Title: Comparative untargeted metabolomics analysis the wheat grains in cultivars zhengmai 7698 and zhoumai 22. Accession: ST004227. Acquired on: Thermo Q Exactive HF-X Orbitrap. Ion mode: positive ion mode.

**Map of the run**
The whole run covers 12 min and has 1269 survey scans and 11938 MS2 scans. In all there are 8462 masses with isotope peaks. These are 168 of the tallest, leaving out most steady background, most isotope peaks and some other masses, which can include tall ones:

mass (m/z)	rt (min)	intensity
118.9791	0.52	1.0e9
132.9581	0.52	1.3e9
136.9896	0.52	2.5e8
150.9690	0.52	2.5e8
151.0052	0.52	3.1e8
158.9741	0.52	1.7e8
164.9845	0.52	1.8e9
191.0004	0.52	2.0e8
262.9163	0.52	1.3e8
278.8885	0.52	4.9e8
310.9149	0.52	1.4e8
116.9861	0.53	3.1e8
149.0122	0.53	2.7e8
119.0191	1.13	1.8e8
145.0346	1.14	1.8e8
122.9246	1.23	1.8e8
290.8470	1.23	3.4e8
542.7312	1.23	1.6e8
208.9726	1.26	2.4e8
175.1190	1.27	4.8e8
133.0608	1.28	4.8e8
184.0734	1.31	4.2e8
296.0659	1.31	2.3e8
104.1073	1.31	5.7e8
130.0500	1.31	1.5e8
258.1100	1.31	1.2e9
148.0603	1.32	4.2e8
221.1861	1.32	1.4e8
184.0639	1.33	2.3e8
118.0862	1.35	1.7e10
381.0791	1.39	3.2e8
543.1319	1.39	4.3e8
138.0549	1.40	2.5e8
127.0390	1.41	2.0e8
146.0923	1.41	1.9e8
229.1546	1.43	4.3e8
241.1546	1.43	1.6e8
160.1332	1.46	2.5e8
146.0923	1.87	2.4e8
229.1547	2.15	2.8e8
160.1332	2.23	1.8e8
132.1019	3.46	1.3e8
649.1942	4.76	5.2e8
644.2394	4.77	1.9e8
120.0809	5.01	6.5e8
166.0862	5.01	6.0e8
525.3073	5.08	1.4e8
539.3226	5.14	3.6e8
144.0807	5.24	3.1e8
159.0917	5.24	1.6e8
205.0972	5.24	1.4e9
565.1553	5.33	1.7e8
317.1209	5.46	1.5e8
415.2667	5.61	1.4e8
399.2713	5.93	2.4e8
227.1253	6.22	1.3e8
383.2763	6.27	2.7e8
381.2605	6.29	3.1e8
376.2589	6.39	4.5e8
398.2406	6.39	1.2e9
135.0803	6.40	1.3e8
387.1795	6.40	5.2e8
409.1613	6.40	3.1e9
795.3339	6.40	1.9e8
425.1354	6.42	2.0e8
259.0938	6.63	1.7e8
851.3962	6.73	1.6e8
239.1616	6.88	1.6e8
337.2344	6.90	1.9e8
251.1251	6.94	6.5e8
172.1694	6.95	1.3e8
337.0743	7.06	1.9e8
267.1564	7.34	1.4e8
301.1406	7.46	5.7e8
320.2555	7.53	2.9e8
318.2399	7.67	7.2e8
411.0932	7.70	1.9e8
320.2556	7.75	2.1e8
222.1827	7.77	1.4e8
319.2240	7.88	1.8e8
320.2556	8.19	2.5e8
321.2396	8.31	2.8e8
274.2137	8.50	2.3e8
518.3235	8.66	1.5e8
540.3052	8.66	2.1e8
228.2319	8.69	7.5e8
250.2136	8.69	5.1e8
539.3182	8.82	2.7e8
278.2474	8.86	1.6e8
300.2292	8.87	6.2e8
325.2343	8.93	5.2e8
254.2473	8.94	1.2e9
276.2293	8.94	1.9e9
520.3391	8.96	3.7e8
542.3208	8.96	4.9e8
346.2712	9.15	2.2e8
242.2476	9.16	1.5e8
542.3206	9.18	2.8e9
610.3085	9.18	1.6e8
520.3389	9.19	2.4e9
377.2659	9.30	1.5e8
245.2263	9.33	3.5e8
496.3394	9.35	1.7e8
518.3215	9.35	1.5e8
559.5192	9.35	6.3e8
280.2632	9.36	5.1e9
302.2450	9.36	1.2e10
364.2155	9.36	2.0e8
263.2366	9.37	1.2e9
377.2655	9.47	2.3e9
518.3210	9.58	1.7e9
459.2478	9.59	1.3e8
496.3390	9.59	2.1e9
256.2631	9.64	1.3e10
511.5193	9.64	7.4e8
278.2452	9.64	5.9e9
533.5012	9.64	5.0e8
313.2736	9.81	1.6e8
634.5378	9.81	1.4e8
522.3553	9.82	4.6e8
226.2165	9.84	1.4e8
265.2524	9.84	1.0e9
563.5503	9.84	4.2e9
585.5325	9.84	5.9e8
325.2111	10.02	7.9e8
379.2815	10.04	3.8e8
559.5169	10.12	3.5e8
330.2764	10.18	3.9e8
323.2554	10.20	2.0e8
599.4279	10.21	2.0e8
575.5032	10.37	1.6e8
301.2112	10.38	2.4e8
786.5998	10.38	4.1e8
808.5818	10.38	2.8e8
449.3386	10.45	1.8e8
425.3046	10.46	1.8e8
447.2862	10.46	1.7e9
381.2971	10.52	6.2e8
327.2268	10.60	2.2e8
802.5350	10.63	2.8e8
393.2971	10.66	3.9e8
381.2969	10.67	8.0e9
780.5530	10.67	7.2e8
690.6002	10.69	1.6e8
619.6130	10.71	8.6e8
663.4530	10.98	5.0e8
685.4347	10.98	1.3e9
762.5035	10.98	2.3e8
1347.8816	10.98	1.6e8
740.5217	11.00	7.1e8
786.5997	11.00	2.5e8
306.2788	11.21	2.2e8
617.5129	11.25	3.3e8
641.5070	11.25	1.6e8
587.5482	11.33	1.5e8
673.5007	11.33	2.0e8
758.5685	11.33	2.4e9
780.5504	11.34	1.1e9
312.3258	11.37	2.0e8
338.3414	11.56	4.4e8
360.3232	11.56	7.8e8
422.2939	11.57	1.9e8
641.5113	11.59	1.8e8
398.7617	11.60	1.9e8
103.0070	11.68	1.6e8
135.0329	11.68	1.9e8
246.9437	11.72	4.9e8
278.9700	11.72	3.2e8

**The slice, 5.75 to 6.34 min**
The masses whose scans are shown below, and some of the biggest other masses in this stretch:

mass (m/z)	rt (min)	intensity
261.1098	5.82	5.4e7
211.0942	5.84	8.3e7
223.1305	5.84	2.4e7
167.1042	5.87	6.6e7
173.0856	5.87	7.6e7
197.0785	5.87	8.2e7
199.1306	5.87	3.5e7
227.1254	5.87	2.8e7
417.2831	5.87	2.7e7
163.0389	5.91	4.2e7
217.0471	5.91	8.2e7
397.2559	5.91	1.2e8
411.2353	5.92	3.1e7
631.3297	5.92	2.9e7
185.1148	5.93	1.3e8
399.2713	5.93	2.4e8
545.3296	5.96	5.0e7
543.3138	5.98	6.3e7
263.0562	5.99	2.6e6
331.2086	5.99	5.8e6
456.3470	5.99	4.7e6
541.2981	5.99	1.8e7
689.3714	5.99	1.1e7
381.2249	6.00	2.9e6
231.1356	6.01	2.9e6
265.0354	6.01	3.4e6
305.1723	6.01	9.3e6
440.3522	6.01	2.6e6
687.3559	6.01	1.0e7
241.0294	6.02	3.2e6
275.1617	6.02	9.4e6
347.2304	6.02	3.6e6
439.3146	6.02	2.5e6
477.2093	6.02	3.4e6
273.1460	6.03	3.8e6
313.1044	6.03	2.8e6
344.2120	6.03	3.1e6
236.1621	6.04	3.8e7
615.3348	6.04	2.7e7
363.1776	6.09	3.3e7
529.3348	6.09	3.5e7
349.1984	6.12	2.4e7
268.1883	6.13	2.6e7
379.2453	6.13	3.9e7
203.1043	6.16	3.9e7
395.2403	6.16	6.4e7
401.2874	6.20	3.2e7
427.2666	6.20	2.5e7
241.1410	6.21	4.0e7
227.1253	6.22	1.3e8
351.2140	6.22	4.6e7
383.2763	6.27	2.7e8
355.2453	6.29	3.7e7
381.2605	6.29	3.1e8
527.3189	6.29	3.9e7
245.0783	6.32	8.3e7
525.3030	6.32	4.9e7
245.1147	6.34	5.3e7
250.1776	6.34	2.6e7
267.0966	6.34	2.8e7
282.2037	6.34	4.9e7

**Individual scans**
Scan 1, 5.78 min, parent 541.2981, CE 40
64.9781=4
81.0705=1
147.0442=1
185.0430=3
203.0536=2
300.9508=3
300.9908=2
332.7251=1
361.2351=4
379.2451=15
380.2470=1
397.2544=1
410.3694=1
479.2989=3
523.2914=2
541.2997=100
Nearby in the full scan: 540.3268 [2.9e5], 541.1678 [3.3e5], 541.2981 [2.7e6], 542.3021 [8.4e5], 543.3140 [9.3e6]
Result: C26H46NaO10+; most likely C26H46O10 as [M+Na]+. No structure assigned. (p = 0.95).
Peak assignments: 81.0705 C6H9+; 147.0442 C9H7O2+; 185.0430 C6H10NaO5+; 203.0536 C6H12NaO6+; 361.2351 C20H34NaO4+ (C6H12O6 lost); 379.2451 C20H36NaO5+ (C6H10O5 lost); 479.2989 C25H44NaO7+ (CH2O3 lost); 523.2914 C26H44NaO9+ (H2O lost); 541.2997 precursor

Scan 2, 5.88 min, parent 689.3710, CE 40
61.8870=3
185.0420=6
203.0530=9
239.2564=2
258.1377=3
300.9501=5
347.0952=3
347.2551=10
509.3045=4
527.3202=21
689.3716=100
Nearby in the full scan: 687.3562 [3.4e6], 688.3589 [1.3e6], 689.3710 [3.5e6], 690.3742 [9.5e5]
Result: Best ion formula, uncertain: C32H58NaO14+. (p = 0.68).
Peak assignments: 185.0420 C6H10NaO5+; 203.0530 C6H12NaO6+; 347.0952 C12H20NaO10+; 347.2551 C20H36NaO3+; 527.3202 C26H48NaO9+ (C6H10O5 lost); 689.3716 precursor

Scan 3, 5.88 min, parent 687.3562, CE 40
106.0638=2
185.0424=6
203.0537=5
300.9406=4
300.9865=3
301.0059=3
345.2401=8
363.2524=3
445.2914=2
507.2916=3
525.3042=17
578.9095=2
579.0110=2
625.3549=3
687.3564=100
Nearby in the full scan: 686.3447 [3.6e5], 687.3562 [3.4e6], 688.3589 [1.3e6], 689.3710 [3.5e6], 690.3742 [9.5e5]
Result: C32H56NaO14+; most likely C32H56O14 as [M+Na]+. No structure assigned. (p = 0.88).
Peak assignments: 185.0424 C6H10NaO5+; 203.0537 C6H12NaO6+; 345.2401 C20H34NaO3+; 363.2524 C20H36NaO4+; 445.2914 C25H42NaO5+; 507.2916 C26H44NaO8+ (C6H12O6 lost); 525.3042 C26H46NaO9+ (C6H10O5 lost); 625.3549 C31H54NaO11+ (CH2O3 lost); 687.3564 precursor

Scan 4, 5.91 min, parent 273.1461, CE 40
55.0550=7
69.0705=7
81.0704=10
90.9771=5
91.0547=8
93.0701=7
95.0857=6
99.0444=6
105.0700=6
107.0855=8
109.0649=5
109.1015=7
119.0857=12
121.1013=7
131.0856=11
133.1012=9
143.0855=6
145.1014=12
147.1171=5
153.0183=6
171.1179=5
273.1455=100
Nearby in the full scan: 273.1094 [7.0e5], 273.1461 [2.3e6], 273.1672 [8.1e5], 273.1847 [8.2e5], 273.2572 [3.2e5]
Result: C15H22NaO3+; most likely C15H22O3 as [M+Na]+. No structure assigned. (p = 0.72) The spectrum may be mixed.
Peak assignments: 55.0550 C4H7+; 69.0705 C5H9+; 81.0704 C6H9+ (C9H13NaO3 lost); 91.0547 C7H7+ (C8H15NaO3 lost); 93.0701 C7H9+ (C8H13NaO3 lost); 95.0857 C7H11+ (C8H11NaO3 lost); 99.0444 C5H7O2+ (C10H15NaO lost); 105.0700 C8H9+ (C7H13NaO3 lost); 107.0855 C8H11+ (C7H11NaO3 lost); 109.0649 C7H9O+ (C8H13NaO2 lost); 109.1015 C8H13+ (C7H9NaO3 lost); 119.0857 C9H11+ (C6H11NaO3 lost); 121.1013 C9H13+ (C6H9NaO3 lost); 131.0856 C10H11+ (C5H11NaO3 lost); 133.1012 C10H13+ (C5H9NaO3 lost); 143.0855 C11H11+; 145.1014 C11H13+ (C4H9NaO3 lost); 147.1171 C11H15+ (C4H7NaO3 lost); 171.1179 C13H15+; 273.1455 precursor

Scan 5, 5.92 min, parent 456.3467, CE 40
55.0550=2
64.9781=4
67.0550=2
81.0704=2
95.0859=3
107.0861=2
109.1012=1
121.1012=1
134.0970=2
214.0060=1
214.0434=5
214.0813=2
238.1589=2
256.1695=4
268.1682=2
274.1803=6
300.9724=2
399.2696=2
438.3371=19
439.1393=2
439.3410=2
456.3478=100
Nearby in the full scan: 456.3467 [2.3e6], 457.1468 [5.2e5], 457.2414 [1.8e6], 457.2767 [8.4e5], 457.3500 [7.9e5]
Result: Best ion formula, uncertain: C29H46NO3+. (p = 0.78).
Peak assignments: 55.0550 C4H7+; 67.0550 C5H7+; 81.0704 C6H9+; 95.0859 C7H11+; 107.0861 C8H11+; 109.1012 C8H13+; 121.1012 C9H13+; 134.0970 C9H12N+; 238.1589 C17H20N+; 256.1695 C17H22NO+; 274.1803 C17H24NO2+ (C12H22O lost); 438.3371 C29H44NO2+ (H2O lost); 456.3478 precursor

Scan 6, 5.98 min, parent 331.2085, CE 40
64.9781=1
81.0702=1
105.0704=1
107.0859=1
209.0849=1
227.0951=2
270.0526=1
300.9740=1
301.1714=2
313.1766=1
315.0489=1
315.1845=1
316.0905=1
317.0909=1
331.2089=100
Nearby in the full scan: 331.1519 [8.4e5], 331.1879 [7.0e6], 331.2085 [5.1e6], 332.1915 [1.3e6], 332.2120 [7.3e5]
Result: Best ion formula, uncertain: C13H27N6O4+. The call may need more than this one scan. The spectrum may be mixed.

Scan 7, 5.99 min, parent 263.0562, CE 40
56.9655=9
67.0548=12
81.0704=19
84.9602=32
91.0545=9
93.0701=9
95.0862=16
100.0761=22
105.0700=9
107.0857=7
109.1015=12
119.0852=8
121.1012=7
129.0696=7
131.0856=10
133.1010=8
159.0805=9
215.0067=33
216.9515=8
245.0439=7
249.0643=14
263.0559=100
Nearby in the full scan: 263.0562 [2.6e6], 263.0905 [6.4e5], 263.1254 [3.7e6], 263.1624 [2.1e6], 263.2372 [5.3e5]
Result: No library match. Formula: undetermined. Small ions: 131.0856 C10H11+, 129.0696 C10H9+, 119.0852 C9H11+, 107.0857 C8H11+, 105.0700 C8H9+, 100.0761 C5H10NO+, 93.0701 C7H9+, 91.0545 C7H7+, 67.0548 C5H7+. The spectrum may be mixed.

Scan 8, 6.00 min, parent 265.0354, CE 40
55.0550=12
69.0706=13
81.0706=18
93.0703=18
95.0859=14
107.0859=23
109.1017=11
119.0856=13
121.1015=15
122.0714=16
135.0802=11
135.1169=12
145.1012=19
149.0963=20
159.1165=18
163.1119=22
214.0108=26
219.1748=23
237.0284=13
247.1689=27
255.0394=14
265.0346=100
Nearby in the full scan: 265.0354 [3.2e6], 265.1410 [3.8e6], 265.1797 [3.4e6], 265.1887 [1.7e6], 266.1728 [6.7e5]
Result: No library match. Formula: undetermined. Small ions: 55.0550 C4H7+. The spectrum may be mixed.

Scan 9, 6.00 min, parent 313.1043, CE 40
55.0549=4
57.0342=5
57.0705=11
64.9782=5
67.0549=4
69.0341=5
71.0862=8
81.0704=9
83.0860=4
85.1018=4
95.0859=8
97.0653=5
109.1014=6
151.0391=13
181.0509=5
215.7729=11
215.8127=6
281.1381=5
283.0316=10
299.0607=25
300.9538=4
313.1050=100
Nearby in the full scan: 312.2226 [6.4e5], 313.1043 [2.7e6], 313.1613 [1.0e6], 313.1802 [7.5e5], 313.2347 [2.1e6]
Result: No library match. Formula: undetermined. Small ions: 109.1014 C8H13+, 97.0653 C6H9O+, 95.0859 C7H11+, 85.1018 C6H13+, 83.0860 C6H11+, 81.0704 C6H9+, 71.0862 C5H11+, 69.0341 C4H5O+, 67.0549 C5H7+, 57.0705 C4H9+, 57.0342 C3H5O+, 55.0549 C4H7+. The spectrum may be mixed.

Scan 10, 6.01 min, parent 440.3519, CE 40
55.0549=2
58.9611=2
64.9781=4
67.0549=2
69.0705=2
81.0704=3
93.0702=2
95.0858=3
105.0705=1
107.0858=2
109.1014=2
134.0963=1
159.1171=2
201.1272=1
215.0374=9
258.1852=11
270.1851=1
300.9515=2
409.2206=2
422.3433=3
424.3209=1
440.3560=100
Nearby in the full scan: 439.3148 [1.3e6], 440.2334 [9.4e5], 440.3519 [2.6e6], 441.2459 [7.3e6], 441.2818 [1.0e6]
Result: Best ion formula, uncertain: C29H46NO2+. (p = 0.63).
Peak assignments: 55.0549 C4H7+; 67.0549 C5H7+; 69.0705 C5H9+; 81.0704 C6H9+; 93.0702 C7H9+; 95.0858 C7H11+; 105.0705 C8H9+; 107.0858 C8H11+; 109.1014 C8H13+; 134.0963 C9H12N+; 159.1171 C12H15+; 201.1272 C14H17O+; 258.1852 C17H24NO+ (C12H22O lost); 270.1851 C18H24NO+ (C11H22O lost); 422.3433 C29H44NO+ (H2O lost); 424.3209 C28H42NO2+ (CH4 lost); 440.3560 precursor

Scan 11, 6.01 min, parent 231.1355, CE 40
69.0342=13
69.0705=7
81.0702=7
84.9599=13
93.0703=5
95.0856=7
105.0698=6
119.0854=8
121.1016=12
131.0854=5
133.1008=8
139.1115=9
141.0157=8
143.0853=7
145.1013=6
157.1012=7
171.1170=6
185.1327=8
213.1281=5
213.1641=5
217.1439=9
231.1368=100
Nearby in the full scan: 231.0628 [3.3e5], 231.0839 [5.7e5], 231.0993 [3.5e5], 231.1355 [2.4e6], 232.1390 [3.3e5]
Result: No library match. Formula: undetermined. Small ions: 157.1012 C12H13+, 133.1008 C10H13+, 121.1016 C9H13+, 119.0854 C9H11+, 105.0698 C8H9+, 95.0856 C7H11+, 93.0703 C7H9+, 81.0702 C6H9+, 69.0705 C5H9+, 69.0342 C4H5O+.

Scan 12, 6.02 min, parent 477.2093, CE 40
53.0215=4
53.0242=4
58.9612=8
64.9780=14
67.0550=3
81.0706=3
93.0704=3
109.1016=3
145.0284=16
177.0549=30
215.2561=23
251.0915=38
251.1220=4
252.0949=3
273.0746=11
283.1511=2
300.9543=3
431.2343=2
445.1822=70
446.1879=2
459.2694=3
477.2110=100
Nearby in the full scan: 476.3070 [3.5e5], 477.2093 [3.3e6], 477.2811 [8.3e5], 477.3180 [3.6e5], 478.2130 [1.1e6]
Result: C23H34NaO9+; most likely C23H34O9 as [M+Na]+. No structure assigned. (p = 0.82).
Peak assignments: 67.0550 C5H7+; 81.0706 C6H9+; 93.0704 C7H9+; 145.0284 C9H5O2+; 177.0549 C10H9O3+; 251.0915 C13H15O5+; 273.0746 C13H14NaO5+; 445.1822 C22H30NaO8+ (CH4O lost); 477.2110 precursor

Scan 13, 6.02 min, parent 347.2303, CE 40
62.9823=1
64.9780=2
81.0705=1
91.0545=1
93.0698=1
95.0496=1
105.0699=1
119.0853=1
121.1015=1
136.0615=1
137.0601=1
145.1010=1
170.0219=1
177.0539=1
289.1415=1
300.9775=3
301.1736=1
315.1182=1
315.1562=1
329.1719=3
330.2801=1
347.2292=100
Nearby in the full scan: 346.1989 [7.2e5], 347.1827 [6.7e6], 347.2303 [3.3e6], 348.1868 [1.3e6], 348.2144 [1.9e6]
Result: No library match. Formula: undetermined. Small ions: 145.1010 C11H13+, 121.1015 C9H13+, 119.0853 C9H11+, 105.0699 C8H9+, 95.0496 C6H7O+, 93.0698 C7H9+, 91.0545 C7H7+, 81.0705 C6H9+. The spectrum may be mixed.

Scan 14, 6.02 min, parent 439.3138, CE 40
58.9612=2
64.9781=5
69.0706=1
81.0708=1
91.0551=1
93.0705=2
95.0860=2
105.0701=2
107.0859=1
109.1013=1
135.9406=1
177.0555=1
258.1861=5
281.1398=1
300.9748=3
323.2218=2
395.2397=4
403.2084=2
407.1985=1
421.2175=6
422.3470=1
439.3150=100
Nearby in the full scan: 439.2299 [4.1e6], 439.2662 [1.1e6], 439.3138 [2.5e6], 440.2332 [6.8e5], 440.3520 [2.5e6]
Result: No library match. Formula: undetermined. Small ions: 109.1013 C8H13+, 107.0859 C8H11+, 105.0701 C8H9+, 95.0860 C7H11+, 93.0705 C7H9+, 91.0551 C7H7+, 81.0708 C6H9+, 69.0706 C5H9+. The spectrum may be mixed.

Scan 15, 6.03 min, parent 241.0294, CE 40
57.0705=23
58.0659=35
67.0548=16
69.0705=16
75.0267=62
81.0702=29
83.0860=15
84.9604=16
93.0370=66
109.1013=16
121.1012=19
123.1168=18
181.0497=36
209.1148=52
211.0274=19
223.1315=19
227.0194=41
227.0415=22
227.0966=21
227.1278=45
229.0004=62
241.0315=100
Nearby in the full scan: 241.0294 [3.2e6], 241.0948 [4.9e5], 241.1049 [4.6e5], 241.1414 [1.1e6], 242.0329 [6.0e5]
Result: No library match. Formula: undetermined. Small ions: 67.0548 C5H7+. The spectrum may be mixed.

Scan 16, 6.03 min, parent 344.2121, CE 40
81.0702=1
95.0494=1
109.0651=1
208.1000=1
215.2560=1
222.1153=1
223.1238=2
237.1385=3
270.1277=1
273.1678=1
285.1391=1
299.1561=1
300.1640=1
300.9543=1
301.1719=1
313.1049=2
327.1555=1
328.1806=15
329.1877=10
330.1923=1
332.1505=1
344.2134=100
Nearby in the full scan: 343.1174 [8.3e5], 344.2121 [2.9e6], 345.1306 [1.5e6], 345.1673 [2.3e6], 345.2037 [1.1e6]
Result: C23H26N3+; most likely C23H25N3 as [M+H]+. No structure assigned. (p = 0.75).
Possible structures for C23H25N3 [M+H]+ (probability): 23% CN=C1C=CC(=C(c2ccc(NC)cc2)c2ccc(N(C)C)cc2)C=C1; 17% Methyl violet 2B free base, CN(C)c1ccc(C(=C2C=CC(=N)C=C2)c2ccc(N(C)C)cc2)cc1; 4% CC1=CC(=C(c2ccc(N(C)C)cc2)c2ccc(N)c(C)c2)C=CC1=N (in silico); 56% none of these
Peak assignments: 81.0702 C6H9+; 223.1238 C15H15N2+ (C8H11N lost); 237.1385 C16H17N2+ (C7H9N lost); 299.1561 C21H19N2+ (C2H7N lost); 301.1719 C21H21N2+ (C2H5N lost); 328.1806 C22H22N3+ (CH4 lost); 329.1877 C22H23N3+•; 344.2134 precursor

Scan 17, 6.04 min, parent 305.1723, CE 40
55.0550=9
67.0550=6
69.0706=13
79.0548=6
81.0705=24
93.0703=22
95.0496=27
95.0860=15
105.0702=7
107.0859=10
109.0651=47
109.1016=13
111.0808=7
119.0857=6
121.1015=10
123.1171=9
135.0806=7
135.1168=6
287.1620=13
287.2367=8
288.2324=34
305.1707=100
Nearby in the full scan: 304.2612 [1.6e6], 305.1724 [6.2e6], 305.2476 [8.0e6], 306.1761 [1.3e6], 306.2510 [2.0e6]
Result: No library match. Formula: undetermined. Small ions: 135.1168 C10H15+, 123.1171 C9H15+, 121.1015 C9H13+, 119.0857 C9H11+, 111.0808 C7H11O+, 109.1016 C8H13+, 109.0651 C7H9O+, 107.0859 C8H11+, 105.0702 C8H9+, 95.0860 C7H11+, 95.0496 C6H7O+, 93.0703 C7H9+, 81.0705 C6H9+, 79.0548 C6H7+, 69.0706 C5H9+, 67.0550 C5H7+, 55.0550 C4H7+. The spectrum may be mixed.

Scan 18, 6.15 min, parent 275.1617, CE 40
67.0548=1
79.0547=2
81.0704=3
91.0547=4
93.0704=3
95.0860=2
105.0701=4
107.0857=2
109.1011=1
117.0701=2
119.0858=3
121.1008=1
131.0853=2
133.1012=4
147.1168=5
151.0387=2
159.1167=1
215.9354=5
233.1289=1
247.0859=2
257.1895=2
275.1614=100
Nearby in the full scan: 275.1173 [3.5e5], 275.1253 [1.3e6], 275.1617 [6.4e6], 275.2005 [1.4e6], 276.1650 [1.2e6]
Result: Best ion formula, uncertain: C15H24NaO3+. Another ion of the same compound would help confirm this. (p = 0.86).
Peak assignments: 67.0548 C5H7+; 79.0547 C6H7+ (C9H17NaO3 lost); 81.0704 C6H9+ (C9H15NaO3 lost); 91.0547 C7H7+ (C8H17NaO3 lost); 93.0704 C7H9+ (C8H15NaO3 lost); 95.0860 C7H11+ (C8H13NaO3 lost); 105.0701 C8H9+ (C7H15NaO3 lost); 107.0857 C8H11+ (C7H13NaO3 lost); 109.1011 C8H13+ (C7H11NaO3 lost); 117.0701 C9H9+; 119.0858 C9H11+ (C6H13NaO3 lost); 121.1008 C9H13+ (C6H11NaO3 lost); 131.0853 C10H11+; 133.1012 C10H13+ (C5H11NaO3 lost); 147.1168 C11H15+ (C4H9NaO3 lost); 159.1167 C12H15+; 275.1614 precursor

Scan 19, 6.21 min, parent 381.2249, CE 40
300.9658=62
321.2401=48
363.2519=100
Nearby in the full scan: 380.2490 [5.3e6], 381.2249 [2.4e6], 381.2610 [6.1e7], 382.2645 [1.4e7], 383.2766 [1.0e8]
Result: Best ion formula, uncertain: C21H33O6+. Another ion of the same compound would help confirm this. The spectrum may be mixed.

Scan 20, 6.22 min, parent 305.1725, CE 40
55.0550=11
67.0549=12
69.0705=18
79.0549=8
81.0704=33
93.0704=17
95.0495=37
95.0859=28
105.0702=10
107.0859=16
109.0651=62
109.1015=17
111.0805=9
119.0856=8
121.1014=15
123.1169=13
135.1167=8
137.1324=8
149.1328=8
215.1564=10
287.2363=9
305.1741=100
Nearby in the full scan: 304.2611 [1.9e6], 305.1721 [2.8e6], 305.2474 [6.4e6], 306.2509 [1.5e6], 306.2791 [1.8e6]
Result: C16H26NaO4+; most likely C16H26O4 as [M+Na]+. No structure assigned. (p = 0.77) The spectrum may be mixed.
Peak assignments: 55.0550 C4H7+; 67.0549 C5H7+; 69.0705 C5H9+; 79.0549 C6H7+; 81.0704 C6H9+; 93.0704 C7H9+; 95.0495 C6H7O+; 95.0859 C7H11+; 105.0702 C8H9+; 107.0859 C8H11+ (C8H15NaO4 lost); 109.0651 C7H9O+ (C9H17NaO3 lost); 109.1015 C8H13+ (C8H13NaO4 lost); 111.0805 C7H11O+ (C9H15NaO3 lost); 119.0856 C9H11+ (C7H15NaO4 lost); 121.1014 C9H13+ (C7H13NaO4 lost); 123.1169 C9H15+ (C7H11NaO4 lost); 135.1167 C10H15+ (C6H11NaO4 lost); 137.1324 C10H17+ (C6H9NaO4 lost); 149.1328 C11H17+ (C5H9NaO4 lost); 305.1741 precursor

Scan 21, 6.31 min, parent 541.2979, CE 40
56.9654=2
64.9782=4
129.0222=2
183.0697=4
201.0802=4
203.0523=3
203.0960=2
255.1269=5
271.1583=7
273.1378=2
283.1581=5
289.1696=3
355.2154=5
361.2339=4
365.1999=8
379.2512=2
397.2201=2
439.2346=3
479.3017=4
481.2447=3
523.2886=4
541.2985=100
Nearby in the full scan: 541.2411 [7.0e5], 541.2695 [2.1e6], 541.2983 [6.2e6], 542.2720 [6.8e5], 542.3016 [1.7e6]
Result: Ion formula C26H46NaO10+; adduct and structure open. This scan alone may not settle the call.

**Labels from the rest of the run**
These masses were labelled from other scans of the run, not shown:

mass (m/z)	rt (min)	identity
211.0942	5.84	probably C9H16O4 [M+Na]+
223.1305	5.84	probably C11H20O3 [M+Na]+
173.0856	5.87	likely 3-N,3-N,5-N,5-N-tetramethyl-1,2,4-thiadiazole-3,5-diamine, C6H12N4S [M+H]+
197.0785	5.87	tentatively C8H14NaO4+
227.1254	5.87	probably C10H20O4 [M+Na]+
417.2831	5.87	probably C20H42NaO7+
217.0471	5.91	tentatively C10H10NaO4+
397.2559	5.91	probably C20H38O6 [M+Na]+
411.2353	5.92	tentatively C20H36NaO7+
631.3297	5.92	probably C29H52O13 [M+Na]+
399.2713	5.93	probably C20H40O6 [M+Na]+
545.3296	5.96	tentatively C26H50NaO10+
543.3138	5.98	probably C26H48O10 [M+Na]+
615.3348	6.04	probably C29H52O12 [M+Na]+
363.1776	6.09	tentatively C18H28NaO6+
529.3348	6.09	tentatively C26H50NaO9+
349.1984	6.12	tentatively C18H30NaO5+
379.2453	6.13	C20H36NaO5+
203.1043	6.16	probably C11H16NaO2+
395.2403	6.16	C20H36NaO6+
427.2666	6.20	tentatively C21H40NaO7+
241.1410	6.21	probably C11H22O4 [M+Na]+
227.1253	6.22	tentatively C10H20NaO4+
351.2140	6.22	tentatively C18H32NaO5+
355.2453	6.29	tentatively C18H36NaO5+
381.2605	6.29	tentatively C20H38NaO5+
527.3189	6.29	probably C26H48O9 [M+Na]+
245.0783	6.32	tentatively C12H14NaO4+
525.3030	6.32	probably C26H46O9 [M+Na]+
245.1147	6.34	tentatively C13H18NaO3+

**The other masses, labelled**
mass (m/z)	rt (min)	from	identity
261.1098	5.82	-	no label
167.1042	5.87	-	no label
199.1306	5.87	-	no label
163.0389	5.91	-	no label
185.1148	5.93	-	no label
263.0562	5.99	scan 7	no label
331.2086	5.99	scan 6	tentatively C13H27N6O4+ (the spectrum may be mixed)
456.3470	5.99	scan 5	tentatively C29H46NO3+
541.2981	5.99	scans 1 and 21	probably C26H46O10 [M+Na]+
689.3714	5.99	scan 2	tentatively C32H58NaO14+
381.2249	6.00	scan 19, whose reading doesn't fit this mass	no label
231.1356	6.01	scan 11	no label
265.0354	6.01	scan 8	no label
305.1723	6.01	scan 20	probably C16H26O4 [M+Na]+ (the spectrum may be mixed)
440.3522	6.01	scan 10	tentatively C29H46NO2+
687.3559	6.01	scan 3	probably C32H56O14 [M+Na]+
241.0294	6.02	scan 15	no label
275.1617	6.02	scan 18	tentatively C15H24NaO3+
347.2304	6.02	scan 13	no label
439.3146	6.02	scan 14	no label
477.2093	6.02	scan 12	probably C23H34O9 [M+Na]+
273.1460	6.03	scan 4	probably C15H22O3 [M+Na]+ (the spectrum may be mixed)
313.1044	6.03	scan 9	no label
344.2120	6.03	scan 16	probably C23H25N3 [M+H]+
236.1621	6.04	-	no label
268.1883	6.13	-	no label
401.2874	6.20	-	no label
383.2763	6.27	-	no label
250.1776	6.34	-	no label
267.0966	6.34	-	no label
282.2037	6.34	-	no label